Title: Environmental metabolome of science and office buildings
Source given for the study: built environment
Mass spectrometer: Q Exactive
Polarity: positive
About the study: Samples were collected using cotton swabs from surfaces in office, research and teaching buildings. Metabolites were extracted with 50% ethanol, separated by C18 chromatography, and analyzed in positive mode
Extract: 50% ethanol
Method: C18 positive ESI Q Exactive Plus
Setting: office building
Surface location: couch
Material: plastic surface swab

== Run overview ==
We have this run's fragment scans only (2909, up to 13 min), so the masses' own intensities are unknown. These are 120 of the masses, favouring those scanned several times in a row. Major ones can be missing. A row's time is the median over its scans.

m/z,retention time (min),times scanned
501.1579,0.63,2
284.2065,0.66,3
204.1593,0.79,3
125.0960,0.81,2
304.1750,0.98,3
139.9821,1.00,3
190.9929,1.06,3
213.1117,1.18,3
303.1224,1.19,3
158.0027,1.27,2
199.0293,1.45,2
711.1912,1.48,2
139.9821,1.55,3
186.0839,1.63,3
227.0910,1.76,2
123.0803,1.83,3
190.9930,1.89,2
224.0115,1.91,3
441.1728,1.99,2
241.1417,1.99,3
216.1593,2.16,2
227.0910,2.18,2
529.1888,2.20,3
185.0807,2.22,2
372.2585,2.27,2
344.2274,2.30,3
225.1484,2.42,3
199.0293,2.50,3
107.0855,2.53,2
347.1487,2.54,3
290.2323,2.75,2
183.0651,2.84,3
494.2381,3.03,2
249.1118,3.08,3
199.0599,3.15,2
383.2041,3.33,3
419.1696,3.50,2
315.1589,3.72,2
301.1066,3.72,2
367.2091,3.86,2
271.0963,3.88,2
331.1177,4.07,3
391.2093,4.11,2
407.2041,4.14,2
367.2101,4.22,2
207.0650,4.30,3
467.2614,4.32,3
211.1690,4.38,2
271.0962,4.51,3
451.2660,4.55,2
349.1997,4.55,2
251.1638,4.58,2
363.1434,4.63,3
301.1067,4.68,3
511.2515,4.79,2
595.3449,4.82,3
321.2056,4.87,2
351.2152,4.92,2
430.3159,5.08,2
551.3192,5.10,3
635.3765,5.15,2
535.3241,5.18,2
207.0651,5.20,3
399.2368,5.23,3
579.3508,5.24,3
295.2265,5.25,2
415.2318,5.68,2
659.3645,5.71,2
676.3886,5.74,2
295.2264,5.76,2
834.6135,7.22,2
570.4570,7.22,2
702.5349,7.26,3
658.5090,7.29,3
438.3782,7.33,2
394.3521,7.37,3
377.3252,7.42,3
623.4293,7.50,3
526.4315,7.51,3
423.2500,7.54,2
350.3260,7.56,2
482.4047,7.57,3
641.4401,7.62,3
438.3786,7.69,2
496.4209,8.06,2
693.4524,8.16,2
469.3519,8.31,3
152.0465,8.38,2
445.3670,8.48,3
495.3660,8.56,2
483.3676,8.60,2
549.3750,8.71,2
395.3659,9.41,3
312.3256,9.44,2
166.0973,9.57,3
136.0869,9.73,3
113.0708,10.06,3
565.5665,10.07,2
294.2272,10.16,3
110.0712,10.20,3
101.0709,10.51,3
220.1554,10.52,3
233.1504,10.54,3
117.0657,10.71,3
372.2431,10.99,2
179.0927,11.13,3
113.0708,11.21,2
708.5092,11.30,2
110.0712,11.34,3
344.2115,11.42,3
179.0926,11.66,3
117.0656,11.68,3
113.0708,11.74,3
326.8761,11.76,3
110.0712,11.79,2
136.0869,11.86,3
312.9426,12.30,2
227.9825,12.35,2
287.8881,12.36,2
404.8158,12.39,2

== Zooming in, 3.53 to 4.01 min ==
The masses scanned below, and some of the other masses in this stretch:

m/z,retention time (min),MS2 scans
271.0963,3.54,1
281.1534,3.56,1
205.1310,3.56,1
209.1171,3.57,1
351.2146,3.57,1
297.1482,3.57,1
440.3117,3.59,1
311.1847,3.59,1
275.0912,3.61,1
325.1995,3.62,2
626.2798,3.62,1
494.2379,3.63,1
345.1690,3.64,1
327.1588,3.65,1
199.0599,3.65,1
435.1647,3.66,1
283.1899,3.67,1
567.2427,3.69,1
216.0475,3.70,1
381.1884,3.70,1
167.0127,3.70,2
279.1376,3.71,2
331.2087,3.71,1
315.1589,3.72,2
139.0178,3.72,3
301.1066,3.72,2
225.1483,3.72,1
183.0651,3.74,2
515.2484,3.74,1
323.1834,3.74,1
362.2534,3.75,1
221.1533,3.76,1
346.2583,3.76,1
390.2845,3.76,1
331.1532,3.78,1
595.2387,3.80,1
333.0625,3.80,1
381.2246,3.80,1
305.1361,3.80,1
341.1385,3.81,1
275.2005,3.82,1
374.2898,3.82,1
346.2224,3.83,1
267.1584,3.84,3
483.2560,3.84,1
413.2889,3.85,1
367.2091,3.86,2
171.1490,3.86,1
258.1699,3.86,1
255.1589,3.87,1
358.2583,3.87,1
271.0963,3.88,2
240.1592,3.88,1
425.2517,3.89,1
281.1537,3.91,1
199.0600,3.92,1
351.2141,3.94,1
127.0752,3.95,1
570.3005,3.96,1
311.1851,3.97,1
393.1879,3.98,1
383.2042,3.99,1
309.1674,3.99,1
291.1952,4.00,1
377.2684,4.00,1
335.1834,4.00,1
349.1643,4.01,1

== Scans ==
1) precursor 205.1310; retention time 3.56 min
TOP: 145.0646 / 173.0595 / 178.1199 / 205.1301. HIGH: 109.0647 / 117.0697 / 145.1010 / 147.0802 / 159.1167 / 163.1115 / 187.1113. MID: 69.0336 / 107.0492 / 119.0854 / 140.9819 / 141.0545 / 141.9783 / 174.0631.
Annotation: Tentative composition C10H18N2NaO+. A better scan would help confirm this. Some main peaks are unassigned, so the spectrum may be mixed.

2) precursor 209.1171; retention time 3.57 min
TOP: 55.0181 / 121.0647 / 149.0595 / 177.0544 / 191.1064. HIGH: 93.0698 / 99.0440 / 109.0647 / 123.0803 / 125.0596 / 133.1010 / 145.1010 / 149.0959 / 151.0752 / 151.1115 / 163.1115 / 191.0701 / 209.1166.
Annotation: Ion formula C12H17O3+; adduct and structure open. (p = 0.99).
Peak formulas, by exact mass: 55.0181 C3H3O+; 93.0698 C7H9+; 99.0440 C5H7O2+; 109.0647 C7H9O+; 121.0647 C8H9O+ (loss of C4H8O2); 123.0803 C8H11O+ (loss of C4H6O2); 125.0596 C7H9O2+ (loss of C5H8O); 133.1010 C10H13+ (loss of C2H4O3); 145.1010 C11H13+ (loss of CH2O2 + H2O); 149.0595 C9H9O2+ (loss of C3H8O); 149.0959 C10H13O+ (loss of C2H4O2); 151.0752 C9H11O2+ (loss of C3H6O); 151.1115 C10H15O+ (loss of C2H2O2); 163.1115 C11H15O+ (loss of CH2O2); 191.1064 C12H15O2+ (loss of H2O); 209.1166 precursor

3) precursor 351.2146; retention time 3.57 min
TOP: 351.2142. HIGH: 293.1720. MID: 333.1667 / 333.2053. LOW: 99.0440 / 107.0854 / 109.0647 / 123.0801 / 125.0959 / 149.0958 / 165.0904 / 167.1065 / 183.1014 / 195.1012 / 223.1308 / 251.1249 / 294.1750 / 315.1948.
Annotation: Ion formula C20H31O5+; adduct and structure open.

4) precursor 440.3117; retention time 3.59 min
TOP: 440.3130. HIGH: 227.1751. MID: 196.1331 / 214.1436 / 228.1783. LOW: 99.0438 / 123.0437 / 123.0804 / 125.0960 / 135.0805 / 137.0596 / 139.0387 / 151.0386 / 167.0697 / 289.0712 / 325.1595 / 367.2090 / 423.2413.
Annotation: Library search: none. Formula candidates: C23H42N3O5+, score 0.57. If right, neutral C23H41N3O5, [M+H]+. Under C23H42N3O5+: fragment formulas: 227.1751 C12H23N2O2+, 214.1436 C11H20NO3+, 196.1331 C11H18NO2+, 167.0697 C9H11O3+, 151.0386 C8H7O3+, 139.0387 C7H7O3+, 137.0596 C8H9O2+, 123.0804 C8H11O+, 123.0437 C7H7O2+, 99.0438 C5H7O2+.

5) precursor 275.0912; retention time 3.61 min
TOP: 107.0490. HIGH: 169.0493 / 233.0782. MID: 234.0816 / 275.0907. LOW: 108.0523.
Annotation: Likely phloretin, O=C(CCc1ccc(O)cc1)c1c(O)cc(O)cc1O (C15H14O5, [M+H]+). (p = 0.90). Likely class: Linear 1,3-diarylpropanoids.
Peak formulas, by exact mass: 107.0490 C7H7O+ hydroxybenzyl; 169.0493 C8H9O4+ (*CC(=O)c1c(O)cc(O)cc1O); 275.0907 precursor
Possible structures for C15H14O5 [M+H]+ (probability): phloretin, O=C(CCc1ccc(O)cc1)c1c(O)cc(O)cc1O 0.90; other 0.10

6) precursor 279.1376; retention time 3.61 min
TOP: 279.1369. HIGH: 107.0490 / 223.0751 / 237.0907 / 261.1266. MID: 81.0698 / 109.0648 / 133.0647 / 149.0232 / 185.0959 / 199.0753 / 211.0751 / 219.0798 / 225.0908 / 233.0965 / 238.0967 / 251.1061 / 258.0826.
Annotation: Ion formula C19H19O2+; adduct and structure open. A better scan would help confirm this. (p = 0.98).
Peak formulas, by exact mass: 81.0698 C6H9+; 107.0490 C7H7O+; 109.0648 C7H9O+; 133.0647 C9H9O+; 185.0959 C13H13O+ (loss of C6H6O); 199.0753 C13H11O2+ (loss of C6H8); 211.0751 C14H11O2+ (loss of C5H8); 219.0798 C16H11O+ (loss of C3H8O); 223.0751 C15H11O2+ (loss of C4H8); 225.0908 C15H13O2+ (loss of C4H6); 233.0965 C17H13O+ (loss of C2H6O); 237.0907 C16H13O2+ (loss of C3H6); 251.1061 C17H15O2+ (loss of C2H4); 261.1266 C19H17O+ (loss of H2O); 279.1369 precursor

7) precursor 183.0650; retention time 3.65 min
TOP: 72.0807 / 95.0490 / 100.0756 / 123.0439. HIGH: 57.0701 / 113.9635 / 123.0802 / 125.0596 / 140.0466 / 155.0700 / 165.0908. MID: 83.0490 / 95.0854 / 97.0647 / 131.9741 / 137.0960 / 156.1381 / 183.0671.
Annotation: Tentatively Syringaldehyde, COc1cc(C=O)cc(OC)c1O or a related isomer (C9H10O4, [M+H]+). (p = 0.54).
Peak formulas, by exact mass: 83.0490 C5H7O+; 95.0490 C6H7O+ (loss of C3H4O3); 95.0854 C7H11+ (loss of C2O4); 97.0647 C6H9O+ (loss of C3H2O3); 123.0439 C7H7O2+ (loss of C2H4O2); 125.0596 C7H9O2+ (loss of C2H2O2); 140.0466 C7H8O3+•; 155.0700 C8H11O3+ (loss of CO); 183.0671 precursor
Possible structures for C9H10O4 [M+H]+ (probability): Syringaldehyde, COc1cc(C=O)cc(OC)c1O 0.32; other 0.68

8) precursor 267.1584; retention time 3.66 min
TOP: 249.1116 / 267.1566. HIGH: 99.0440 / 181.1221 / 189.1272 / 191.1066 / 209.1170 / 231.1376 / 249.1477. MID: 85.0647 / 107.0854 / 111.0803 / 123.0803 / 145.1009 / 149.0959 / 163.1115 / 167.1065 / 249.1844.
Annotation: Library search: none. Formula: undetermined. Mass differences fit H2O to 249.1477, 2 H2O to 231.1376. By mass alone: 167.1065 C10H15O2+, 163.1115 C11H15O+, 149.0959 C10H13O+, 145.1009 C11H13+, 123.0803 C8H11O+, 111.0803 C7H11O+, 107.0854 C8H11+, 99.0440 C5H7O2+, 85.0647 C5H9O+.

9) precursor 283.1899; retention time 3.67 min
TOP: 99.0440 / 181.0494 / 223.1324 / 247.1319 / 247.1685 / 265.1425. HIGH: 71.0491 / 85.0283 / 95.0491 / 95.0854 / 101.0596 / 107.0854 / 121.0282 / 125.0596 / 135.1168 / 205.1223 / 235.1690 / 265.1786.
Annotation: Ion C16H27O4+, likely [M+H]+ of C16H26O4; structure open. (p = 0.97).
Peak formulas, by exact mass: 71.0491 C4H7O+; 85.0283 C4H5O2+; 95.0491 C6H7O+; 95.0854 C7H11+; 99.0440 C5H7O2+; 101.0596 C5H9O2+; 107.0854 C8H11+; 121.0282 C7H5O2+; 125.0596 C7H9O2+; 135.1168 C10H15+; 205.1223 C13H17O2+; 223.1324 C13H19O3+ (loss of C3H8O); 235.1690 C15H23O2+ (loss of CH4O2); 247.1685 C16H23O2+ (loss of 2 H2O); 265.1786 C16H25O3+ (loss of H2O)

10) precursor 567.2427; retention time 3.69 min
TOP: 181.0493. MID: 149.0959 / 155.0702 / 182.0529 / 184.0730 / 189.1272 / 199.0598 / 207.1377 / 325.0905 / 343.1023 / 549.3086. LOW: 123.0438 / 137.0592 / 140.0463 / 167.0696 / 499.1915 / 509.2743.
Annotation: Tentative composition C28H39O12+. (p = 0.83).
Peak formulas, by exact mass: 149.0959 C10H13O+; 155.0702 C8H11O3+; 181.0493 C9H9O4+; 189.1272 C13H17O+; 199.0598 C9H11O5+; 207.1377 C13H19O2+; 325.0905 C15H17O8+; 343.1023 C15H19O9+

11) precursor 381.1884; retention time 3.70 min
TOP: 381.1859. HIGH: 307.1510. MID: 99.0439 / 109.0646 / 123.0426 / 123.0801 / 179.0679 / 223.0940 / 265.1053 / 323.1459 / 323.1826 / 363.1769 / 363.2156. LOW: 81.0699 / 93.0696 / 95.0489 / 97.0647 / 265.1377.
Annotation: Tentative composition C18H30NaO7+. (p = 0.64).
Peak formulas, by exact mass: 81.0699 C6H9+; 93.0696 C7H9+; 95.0489 C6H7O+; 97.0647 C6H9O+; 99.0439 C5H7O2+; 109.0646 C7H9O+; 123.0801 C8H11O+; 179.0679 C8H12NaO3+; 223.0940 C10H16NaO4+; 265.1053 C12H18NaO5+; 307.1510 C15H24NaO5+ (loss of C3H6O2); 323.1459 C15H24NaO6+ (loss of C3H6O); 323.1826 C16H28NaO5+ (loss of C2H2O2); 363.1769 C18H28NaO6+ (loss of H2O); 381.1859 precursor

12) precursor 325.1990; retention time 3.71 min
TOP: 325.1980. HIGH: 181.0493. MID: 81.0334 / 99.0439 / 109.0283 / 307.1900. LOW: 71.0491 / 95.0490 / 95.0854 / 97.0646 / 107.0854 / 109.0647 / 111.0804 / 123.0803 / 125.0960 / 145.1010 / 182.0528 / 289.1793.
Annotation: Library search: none. Formula: undetermined. By mass alone: 145.1010 C11H13+, 123.0803 C8H11O+, 111.0804 C7H11O+, 109.0647 C7H9O+, 109.0283 C6H5O2+, 107.0854 C8H11+, 99.0439 C5H7O2+, 97.0646 C6H9O+, 95.0854 C7H11+, 95.0490 C6H7O+, 81.0334 C5H5O+, 71.0491 C4H7O+.

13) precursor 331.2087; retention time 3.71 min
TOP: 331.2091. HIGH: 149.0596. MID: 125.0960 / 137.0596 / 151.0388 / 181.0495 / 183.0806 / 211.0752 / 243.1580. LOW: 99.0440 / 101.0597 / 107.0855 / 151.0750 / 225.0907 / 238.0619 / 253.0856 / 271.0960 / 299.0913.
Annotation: Ion formula C15H32NaO6+; adduct and structure open. Another ion of the same compound would help confirm this.

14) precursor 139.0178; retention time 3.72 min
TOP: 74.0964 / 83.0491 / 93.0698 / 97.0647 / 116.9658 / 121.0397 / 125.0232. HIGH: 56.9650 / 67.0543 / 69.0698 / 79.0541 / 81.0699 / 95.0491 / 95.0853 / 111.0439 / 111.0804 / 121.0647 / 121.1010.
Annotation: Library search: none. Formula: undetermined.

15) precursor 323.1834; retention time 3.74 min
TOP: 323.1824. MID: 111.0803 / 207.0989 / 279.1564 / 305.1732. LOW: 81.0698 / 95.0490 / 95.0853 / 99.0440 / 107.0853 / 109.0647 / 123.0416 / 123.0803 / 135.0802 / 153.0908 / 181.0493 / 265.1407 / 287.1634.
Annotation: Tentative composition C16H28NaO5+. Another ion of the same compound would help confirm this. (p = 0.57).
Peak formulas, by exact mass: 81.0698 C6H9+; 95.0490 C6H7O+; 95.0853 C7H11+; 99.0440 C5H7O2+; 107.0853 C8H11+; 109.0647 C7H9O+; 111.0803 C7H11O+; 123.0416 C5H8NaO2+; 123.0803 C8H11O+; 135.0802 C9H11O+; 153.0908 C9H13O2+; 207.0989 C10H16NaO3+; 265.1407 C13H22NaO4+ (loss of C3H6O); 279.1564 C14H24NaO4+ (loss of C2H4O); 323.1824 precursor

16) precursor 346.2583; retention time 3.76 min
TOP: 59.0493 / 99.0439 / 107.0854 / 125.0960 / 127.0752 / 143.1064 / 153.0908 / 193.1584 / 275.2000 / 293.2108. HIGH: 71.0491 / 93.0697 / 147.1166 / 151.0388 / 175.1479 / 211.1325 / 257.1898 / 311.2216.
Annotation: Ion C18H36NO5+, likely [M+NH4]+ of C18H32O5; structure open. (p = 0.90).
Peak formulas, by exact mass: 59.0493 C3H7O+; 71.0491 C4H7O+; 93.0697 C7H9+; 99.0439 C5H7O2+; 107.0854 C8H11+; 127.0752 C7H11O2+; 143.1064 C8H15O2+; 147.1166 C11H15+; 151.0388 C8H7O3+; 153.0908 C9H13O2+; 175.1479 C13H19+; 257.1898 C18H25O+; 275.2000 C18H27O2+; 293.2108 C18H29O3+ (loss of 2 H2O + NH3); 311.2216 C18H31O4+ (loss of H2O + NH3)

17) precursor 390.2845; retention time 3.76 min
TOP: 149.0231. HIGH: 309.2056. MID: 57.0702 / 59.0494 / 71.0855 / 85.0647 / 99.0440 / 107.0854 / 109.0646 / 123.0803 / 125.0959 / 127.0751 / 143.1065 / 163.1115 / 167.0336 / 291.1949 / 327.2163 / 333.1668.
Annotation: Ion formula C20H40NO6+; adduct and structure open. A better scan would help confirm this. (p = 0.91).
Peak formulas, by exact mass: 57.0702 C4H9+; 59.0494 C3H7O+; 71.0855 C5H11+; 85.0647 C5H9O+; 99.0440 C5H7O2+; 107.0854 C8H11+; 109.0646 C7H9O+; 123.0803 C8H11O+; 127.0751 C7H11O2+; 143.1065 C8H15O2+; 149.0231 C8H5O3+; 163.1115 C11H15O+; 167.0336 C8H7O4+; 291.1949 C18H27O3+; 309.2056 C18H29O4+; 327.2163 C18H31O5+

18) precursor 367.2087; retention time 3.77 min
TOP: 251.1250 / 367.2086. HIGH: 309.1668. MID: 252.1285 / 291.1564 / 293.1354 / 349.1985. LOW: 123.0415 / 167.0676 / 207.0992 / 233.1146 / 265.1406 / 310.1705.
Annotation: Ion C18H32NaO6+, likely [M+Na]+ of C18H32O6; structure open. (p = 0.88).
Peak formulas, by exact mass: 251.1250 C12H20NaO4+; 265.1406 C13H22NaO4+; 291.1564 C15H24NaO4+ (loss of C3H8O2); 293.1354 C14H22NaO5+ (loss of C4H10O); 309.1668 C15H26NaO5+ (loss of C3H6O); 349.1985 C18H30NaO5+ (loss of H2O); 367.2086 precursor

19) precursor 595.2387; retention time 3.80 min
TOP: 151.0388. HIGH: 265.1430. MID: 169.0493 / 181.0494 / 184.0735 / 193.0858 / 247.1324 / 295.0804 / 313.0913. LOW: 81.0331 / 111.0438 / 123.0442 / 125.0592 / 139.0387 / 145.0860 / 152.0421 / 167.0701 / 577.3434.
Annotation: Ion C29H39O13+, likely [M+H]+ of C29H38O13; structure open. (p = 0.80).
Peak formulas, by exact mass: 151.0388 C8H7O3+; 169.0493 C8H9O4+; 181.0494 C9H9O4+; 193.0858 C11H13O3+; 247.1324 C15H19O3+; 265.1430 C15H21O4+; 295.0804 C14H15O7+; 313.0913 C14H17O8+
Possible structures for C29H38O13 [M+H]+ (probability): COc1cc(C(=O)OCC2OC(OC3CC4(C)COC(C)(C3)C4(O)C=CC(C)=CC(=O)O)C(O)C(O)C2O)ccc1O 0.43; other 0.57

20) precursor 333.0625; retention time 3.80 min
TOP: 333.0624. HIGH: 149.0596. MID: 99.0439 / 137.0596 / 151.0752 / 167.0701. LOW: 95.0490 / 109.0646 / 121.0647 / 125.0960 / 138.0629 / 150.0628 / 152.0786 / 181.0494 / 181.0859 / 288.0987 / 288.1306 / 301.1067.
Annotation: Likely Sulfadimethoxine, COc1cc(NS(=O)(=O)c2ccc(N)cc2)nc(OC)n1 (C12H14N4O4S, [M+Na]+). Another ion of the same compound would help confirm this. (p = 0.73).
Peak formulas, by exact mass: 95.0490 C6H7O+; 99.0439 C5H7O2+; 109.0646 C7H9O+; 121.0647 C8H9O+; 137.0596 C8H9O2+; 149.0596 C9H9O2+; 151.0752 C9H11O2+; 167.0701 C9H11O3+; 181.0494 C9H9O4+; 181.0859 C10H13O3+; 333.0624 precursor

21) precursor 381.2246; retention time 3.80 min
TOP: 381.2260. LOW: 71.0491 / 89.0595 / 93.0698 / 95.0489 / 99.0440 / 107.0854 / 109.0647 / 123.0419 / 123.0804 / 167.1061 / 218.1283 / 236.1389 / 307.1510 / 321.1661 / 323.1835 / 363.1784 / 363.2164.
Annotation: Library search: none. Formula: undetermined. By mass alone: 123.0804 C8H11O+, 109.0647 C7H9O+, 107.0854 C8H11+, 99.0440 C5H7O2+, 95.0489 C6H7O+, 93.0698 C7H9+, 89.0595 C4H9O2+, 71.0491 C4H7O+. Often a marker: 89.0595 (polyethylene glycol unit); isomers are possible.

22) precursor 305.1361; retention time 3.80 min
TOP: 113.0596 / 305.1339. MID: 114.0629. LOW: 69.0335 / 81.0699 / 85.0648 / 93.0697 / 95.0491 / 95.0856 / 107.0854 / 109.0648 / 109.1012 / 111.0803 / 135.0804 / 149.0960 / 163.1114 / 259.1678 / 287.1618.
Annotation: Ion C15H22NaO5+, likely [M+Na]+ of C15H22O5; structure open. (p = 0.90).
Peak formulas, by exact mass: 69.0335 C4H5O+; 81.0699 C6H9+; 107.0854 C8H11+; 109.0648 C7H9O+; 113.0596 C6H9O2+; 135.0804 C9H11O+; 305.1339 precursor

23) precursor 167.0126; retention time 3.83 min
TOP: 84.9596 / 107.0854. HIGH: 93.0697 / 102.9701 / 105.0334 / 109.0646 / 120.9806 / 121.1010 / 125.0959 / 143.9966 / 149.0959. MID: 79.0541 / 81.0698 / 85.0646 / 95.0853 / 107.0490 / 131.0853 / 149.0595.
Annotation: Likely calcium adduct ion: CaC5H7N2O2+. (p = 0.54)

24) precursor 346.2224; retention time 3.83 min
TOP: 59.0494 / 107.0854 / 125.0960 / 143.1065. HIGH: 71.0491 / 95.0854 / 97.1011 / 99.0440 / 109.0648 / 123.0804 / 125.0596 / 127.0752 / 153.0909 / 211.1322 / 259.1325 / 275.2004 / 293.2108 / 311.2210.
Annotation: Ion C17H32NO6+, likely [M+NH4]+ of C17H28O6; structure open. (p = 0.85).
Peak formulas, by exact mass: 59.0494 C3H7O+; 71.0491 C4H7O+; 95.0854 C7H11+; 97.1011 C7H13+; 99.0440 C5H7O2+; 107.0854 C8H11+; 109.0648 C7H9O+; 123.0804 C8H11O+; 125.0596 C7H9O2+; 127.0752 C7H11O2+; 143.1065 C8H15O2+; 153.0909 C9H13O2+; 211.1322 C12H19O3+

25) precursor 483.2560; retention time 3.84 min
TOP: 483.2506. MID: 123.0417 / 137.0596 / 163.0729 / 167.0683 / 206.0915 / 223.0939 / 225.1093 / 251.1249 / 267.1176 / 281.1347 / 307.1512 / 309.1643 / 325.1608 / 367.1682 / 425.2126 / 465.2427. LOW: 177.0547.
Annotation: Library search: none. Formula: undetermined. By mass alone: 137.0596 C8H9O2+.

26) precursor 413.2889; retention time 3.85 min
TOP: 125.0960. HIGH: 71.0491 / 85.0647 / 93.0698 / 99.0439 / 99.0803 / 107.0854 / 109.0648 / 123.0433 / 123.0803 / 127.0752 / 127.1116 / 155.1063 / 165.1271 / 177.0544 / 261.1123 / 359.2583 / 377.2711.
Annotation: Tentative composition C23H41O6+. (p = 0.64).
Peak formulas, by exact mass: 71.0491 C4H7O+; 85.0647 C5H9O+; 93.0698 C7H9+; 99.0439 C5H7O2+; 99.0803 C6H11O+; 107.0854 C8H11+; 109.0648 C7H9O+; 123.0433 C7H7O2+; 123.0803 C8H11O+; 127.0752 C7H11O2+; 127.1116 C8H15O+; 155.1063 C9H15O2+; 165.1271 C11H17O+; 177.0544 C10H9O3+; 359.2583 C23H35O3+ (loss of 3 H2O)

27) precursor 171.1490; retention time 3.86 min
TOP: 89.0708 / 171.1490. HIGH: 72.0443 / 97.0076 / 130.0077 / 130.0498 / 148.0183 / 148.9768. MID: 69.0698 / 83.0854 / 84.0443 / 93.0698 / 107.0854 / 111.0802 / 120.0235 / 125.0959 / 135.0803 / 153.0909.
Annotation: Ion C9H19N2O+, likely [M+H]+ of C9H18N2O; structure open. (p = 0.83).
Peak formulas, by exact mass: 69.0698 C5H9+; 72.0443 C3H6NO+ (loss of C6H13N); 83.0854 C6H11+ (loss of C3H8N2O); 84.0443 C4H6NO+ (loss of C5H13N); 89.0708 C3H9N2O+ (loss of C6H10); 93.0698 C7H9+; 107.0854 C8H11+; 111.0802 C7H11O+ (loss of C2H8N2); 171.1490 precursor

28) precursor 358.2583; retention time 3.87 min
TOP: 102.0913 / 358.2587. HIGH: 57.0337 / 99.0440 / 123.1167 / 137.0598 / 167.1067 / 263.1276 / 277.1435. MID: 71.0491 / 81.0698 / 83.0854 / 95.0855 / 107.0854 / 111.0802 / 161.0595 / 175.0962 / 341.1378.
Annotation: Tentative composition C19H36NO5+. (p = 0.61).
Peak formulas, by exact mass: 57.0337 C3H5O+; 71.0491 C4H7O+; 81.0698 C6H9+; 83.0854 C6H11+; 95.0855 C7H11+; 99.0440 C5H7O2+; 102.0913 C5H12NO+; 107.0854 C8H11+; 111.0802 C7H11O+; 123.1167 C9H15+; 137.0598 C8H9O2+; 161.0595 C10H9O2+; 167.1067 C10H15O2+; 175.0962 C8H15O4+; 358.2587 precursor
Possible structures for C19H32O5 [M+NH4]+ (probability): CCC1C=CC(=O)OC1CC(O)C(C)C(OC)C(C)CC1OC1C 0.13; other 0.87

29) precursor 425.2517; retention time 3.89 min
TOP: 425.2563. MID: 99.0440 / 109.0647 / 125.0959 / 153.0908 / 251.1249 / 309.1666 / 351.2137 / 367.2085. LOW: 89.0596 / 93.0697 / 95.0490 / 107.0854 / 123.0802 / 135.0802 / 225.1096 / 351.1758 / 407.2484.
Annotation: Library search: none. Formula: undetermined. By mass alone: 135.0802 C9H11O+, 123.0802 C8H11O+, 109.0647 C7H9O+, 107.0854 C8H11+, 99.0440 C5H7O2+, 95.0490 C6H7O+, 93.0697 C7H9+, 89.0596 C4H9O2+. Often a marker: 89.0596 (polyethylene glycol unit); isomers are possible.

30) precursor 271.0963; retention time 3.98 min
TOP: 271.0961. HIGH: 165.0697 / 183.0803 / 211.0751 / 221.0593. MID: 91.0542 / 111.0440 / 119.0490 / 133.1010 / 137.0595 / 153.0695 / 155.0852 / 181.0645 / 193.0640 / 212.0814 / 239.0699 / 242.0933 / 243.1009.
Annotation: Tentatively COc1cc(C=Cc2ccc(O)c(C=O)c2)ccc1O or a related isomer (C16H14O4, [M+H]+). (p = 0.51). Likely class: Stilbenes.
Peak formulas, by exact mass: 91.0542 C7H7+; 111.0440 C6H7O2+; 119.0490 C8H7O+; 137.0595 C8H9O2+; 153.0695 C12H9+; 155.0852 C12H11+; 165.0697 C13H9+; 181.0645 C13H9O+ (loss of C3H6O3); 183.0803 C13H11O+ (loss of C3H4O3); 193.0640 C14H9O+ (loss of C2H6O3); 211.0751 C14H11O2+ (loss of C2H4O2); 221.0593 C15H9O2+; 239.0699 C15H11O3+ (loss of CH4O); 242.0933 C15H14O3+•; 243.1009 C15H15O3+ (loss of CO); 271.0961 precursor
Possible structures for C16H14O4 [M+H]+ (probability): COc1cc(C=Cc2ccc(O)c(C=O)c2)ccc1O 0.12; COc1cc(C=Cc2ccc(O)cc2)cc(C=O)c1O (in silico) 0.05; other 0.83

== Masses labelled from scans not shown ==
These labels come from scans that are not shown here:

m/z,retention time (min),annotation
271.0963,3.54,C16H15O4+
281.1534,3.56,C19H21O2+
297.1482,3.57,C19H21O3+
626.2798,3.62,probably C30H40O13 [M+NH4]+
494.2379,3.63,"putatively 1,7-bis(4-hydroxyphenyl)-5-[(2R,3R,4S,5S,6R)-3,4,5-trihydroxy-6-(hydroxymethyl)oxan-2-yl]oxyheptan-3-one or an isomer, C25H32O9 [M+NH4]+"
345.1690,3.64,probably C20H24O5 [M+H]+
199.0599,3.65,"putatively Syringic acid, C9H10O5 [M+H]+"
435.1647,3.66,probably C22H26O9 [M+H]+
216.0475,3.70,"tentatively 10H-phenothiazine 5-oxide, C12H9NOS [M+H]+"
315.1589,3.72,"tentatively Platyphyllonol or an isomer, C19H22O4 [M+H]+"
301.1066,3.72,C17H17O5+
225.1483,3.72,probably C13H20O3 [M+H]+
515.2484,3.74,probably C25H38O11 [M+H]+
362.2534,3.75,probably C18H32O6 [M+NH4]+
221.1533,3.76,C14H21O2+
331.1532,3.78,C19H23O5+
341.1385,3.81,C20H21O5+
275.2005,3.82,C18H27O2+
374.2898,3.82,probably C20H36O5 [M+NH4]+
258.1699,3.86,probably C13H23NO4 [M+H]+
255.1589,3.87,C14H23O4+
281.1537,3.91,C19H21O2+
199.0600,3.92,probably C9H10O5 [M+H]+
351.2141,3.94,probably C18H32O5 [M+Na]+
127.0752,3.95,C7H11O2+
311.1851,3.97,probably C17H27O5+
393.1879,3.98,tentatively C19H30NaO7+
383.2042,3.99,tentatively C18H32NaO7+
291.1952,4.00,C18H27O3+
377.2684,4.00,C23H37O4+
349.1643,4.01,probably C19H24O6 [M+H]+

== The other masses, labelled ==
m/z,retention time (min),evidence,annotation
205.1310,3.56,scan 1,tentatively C10H18N2NaO+ (the spectrum may be mixed)
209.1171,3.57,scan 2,C12H17O3+
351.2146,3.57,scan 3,probably C20H31O5+
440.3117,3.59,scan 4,unassigned
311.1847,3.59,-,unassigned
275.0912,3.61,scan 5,"likely phloretin, C15H14O5 [M+H]+"
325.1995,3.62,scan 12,unassigned
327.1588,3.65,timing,probably [M+H-H2O]+ of the molecule that gives 345.1690 (C20H24O5)
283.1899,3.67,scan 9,probably C16H26O4 [M+H]+
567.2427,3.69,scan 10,tentatively C28H39O12+
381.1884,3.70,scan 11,tentatively C18H30NaO7+
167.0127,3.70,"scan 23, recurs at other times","probably a calcium adduct ion (perhaps background, or a peak's tail)"
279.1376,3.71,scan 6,probably C19H19O2+
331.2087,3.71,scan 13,probably C15H32NaO6+
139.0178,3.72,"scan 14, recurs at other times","unassigned (perhaps background, or a peak's tail)"
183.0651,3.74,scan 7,"tentatively Syringaldehyde or an isomer, C9H10O4 [M+H]+"
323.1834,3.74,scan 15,tentatively C16H28NaO5+
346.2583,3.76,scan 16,probably C18H32O5 [M+NH4]+
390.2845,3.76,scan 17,probably C20H40NO6+
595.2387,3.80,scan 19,probably C29H38O13 [M+H]+
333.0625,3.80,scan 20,"likely Sulfadimethoxine, C12H14N4O4S [M+Na]+, often an added standard"
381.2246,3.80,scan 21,unassigned
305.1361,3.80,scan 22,probably C15H22O5 [M+Na]+
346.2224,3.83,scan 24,probably C17H28O6 [M+NH4]+
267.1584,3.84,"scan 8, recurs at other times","unassigned (perhaps background, or a peak's tail)"
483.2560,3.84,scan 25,unassigned
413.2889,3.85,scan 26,tentatively C23H41O6+
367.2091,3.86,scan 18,probably C18H32O6 [M+Na]+
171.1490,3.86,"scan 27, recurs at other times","probably C9H18N2O [M+H]+ (perhaps background, or a peak's tail)"
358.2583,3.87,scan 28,tentatively C19H36NO5+
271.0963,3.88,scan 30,"tentatively COc1cc(C=Cc2ccc(O)c(C=O)c2)ccc1O or an isomer, C16H14O4 [M+H]+"
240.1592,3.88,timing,probably [M+H-H2O]+ of the molecule that gives 258.1699 (C13H23NO4)
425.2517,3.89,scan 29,unassigned
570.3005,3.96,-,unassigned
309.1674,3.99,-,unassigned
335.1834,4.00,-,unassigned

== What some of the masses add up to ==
- At 3.64 min, 2 masses probably come from one molecule, C20H24O5: 345.1690 [M+H]+ and 327.1588 [M+H-H2O]+.
- At 3.86 min, 2 masses probably come from one molecule, C13H23NO4: 258.1699 [M+H]+ and 240.1592 [M+H-H2O]+.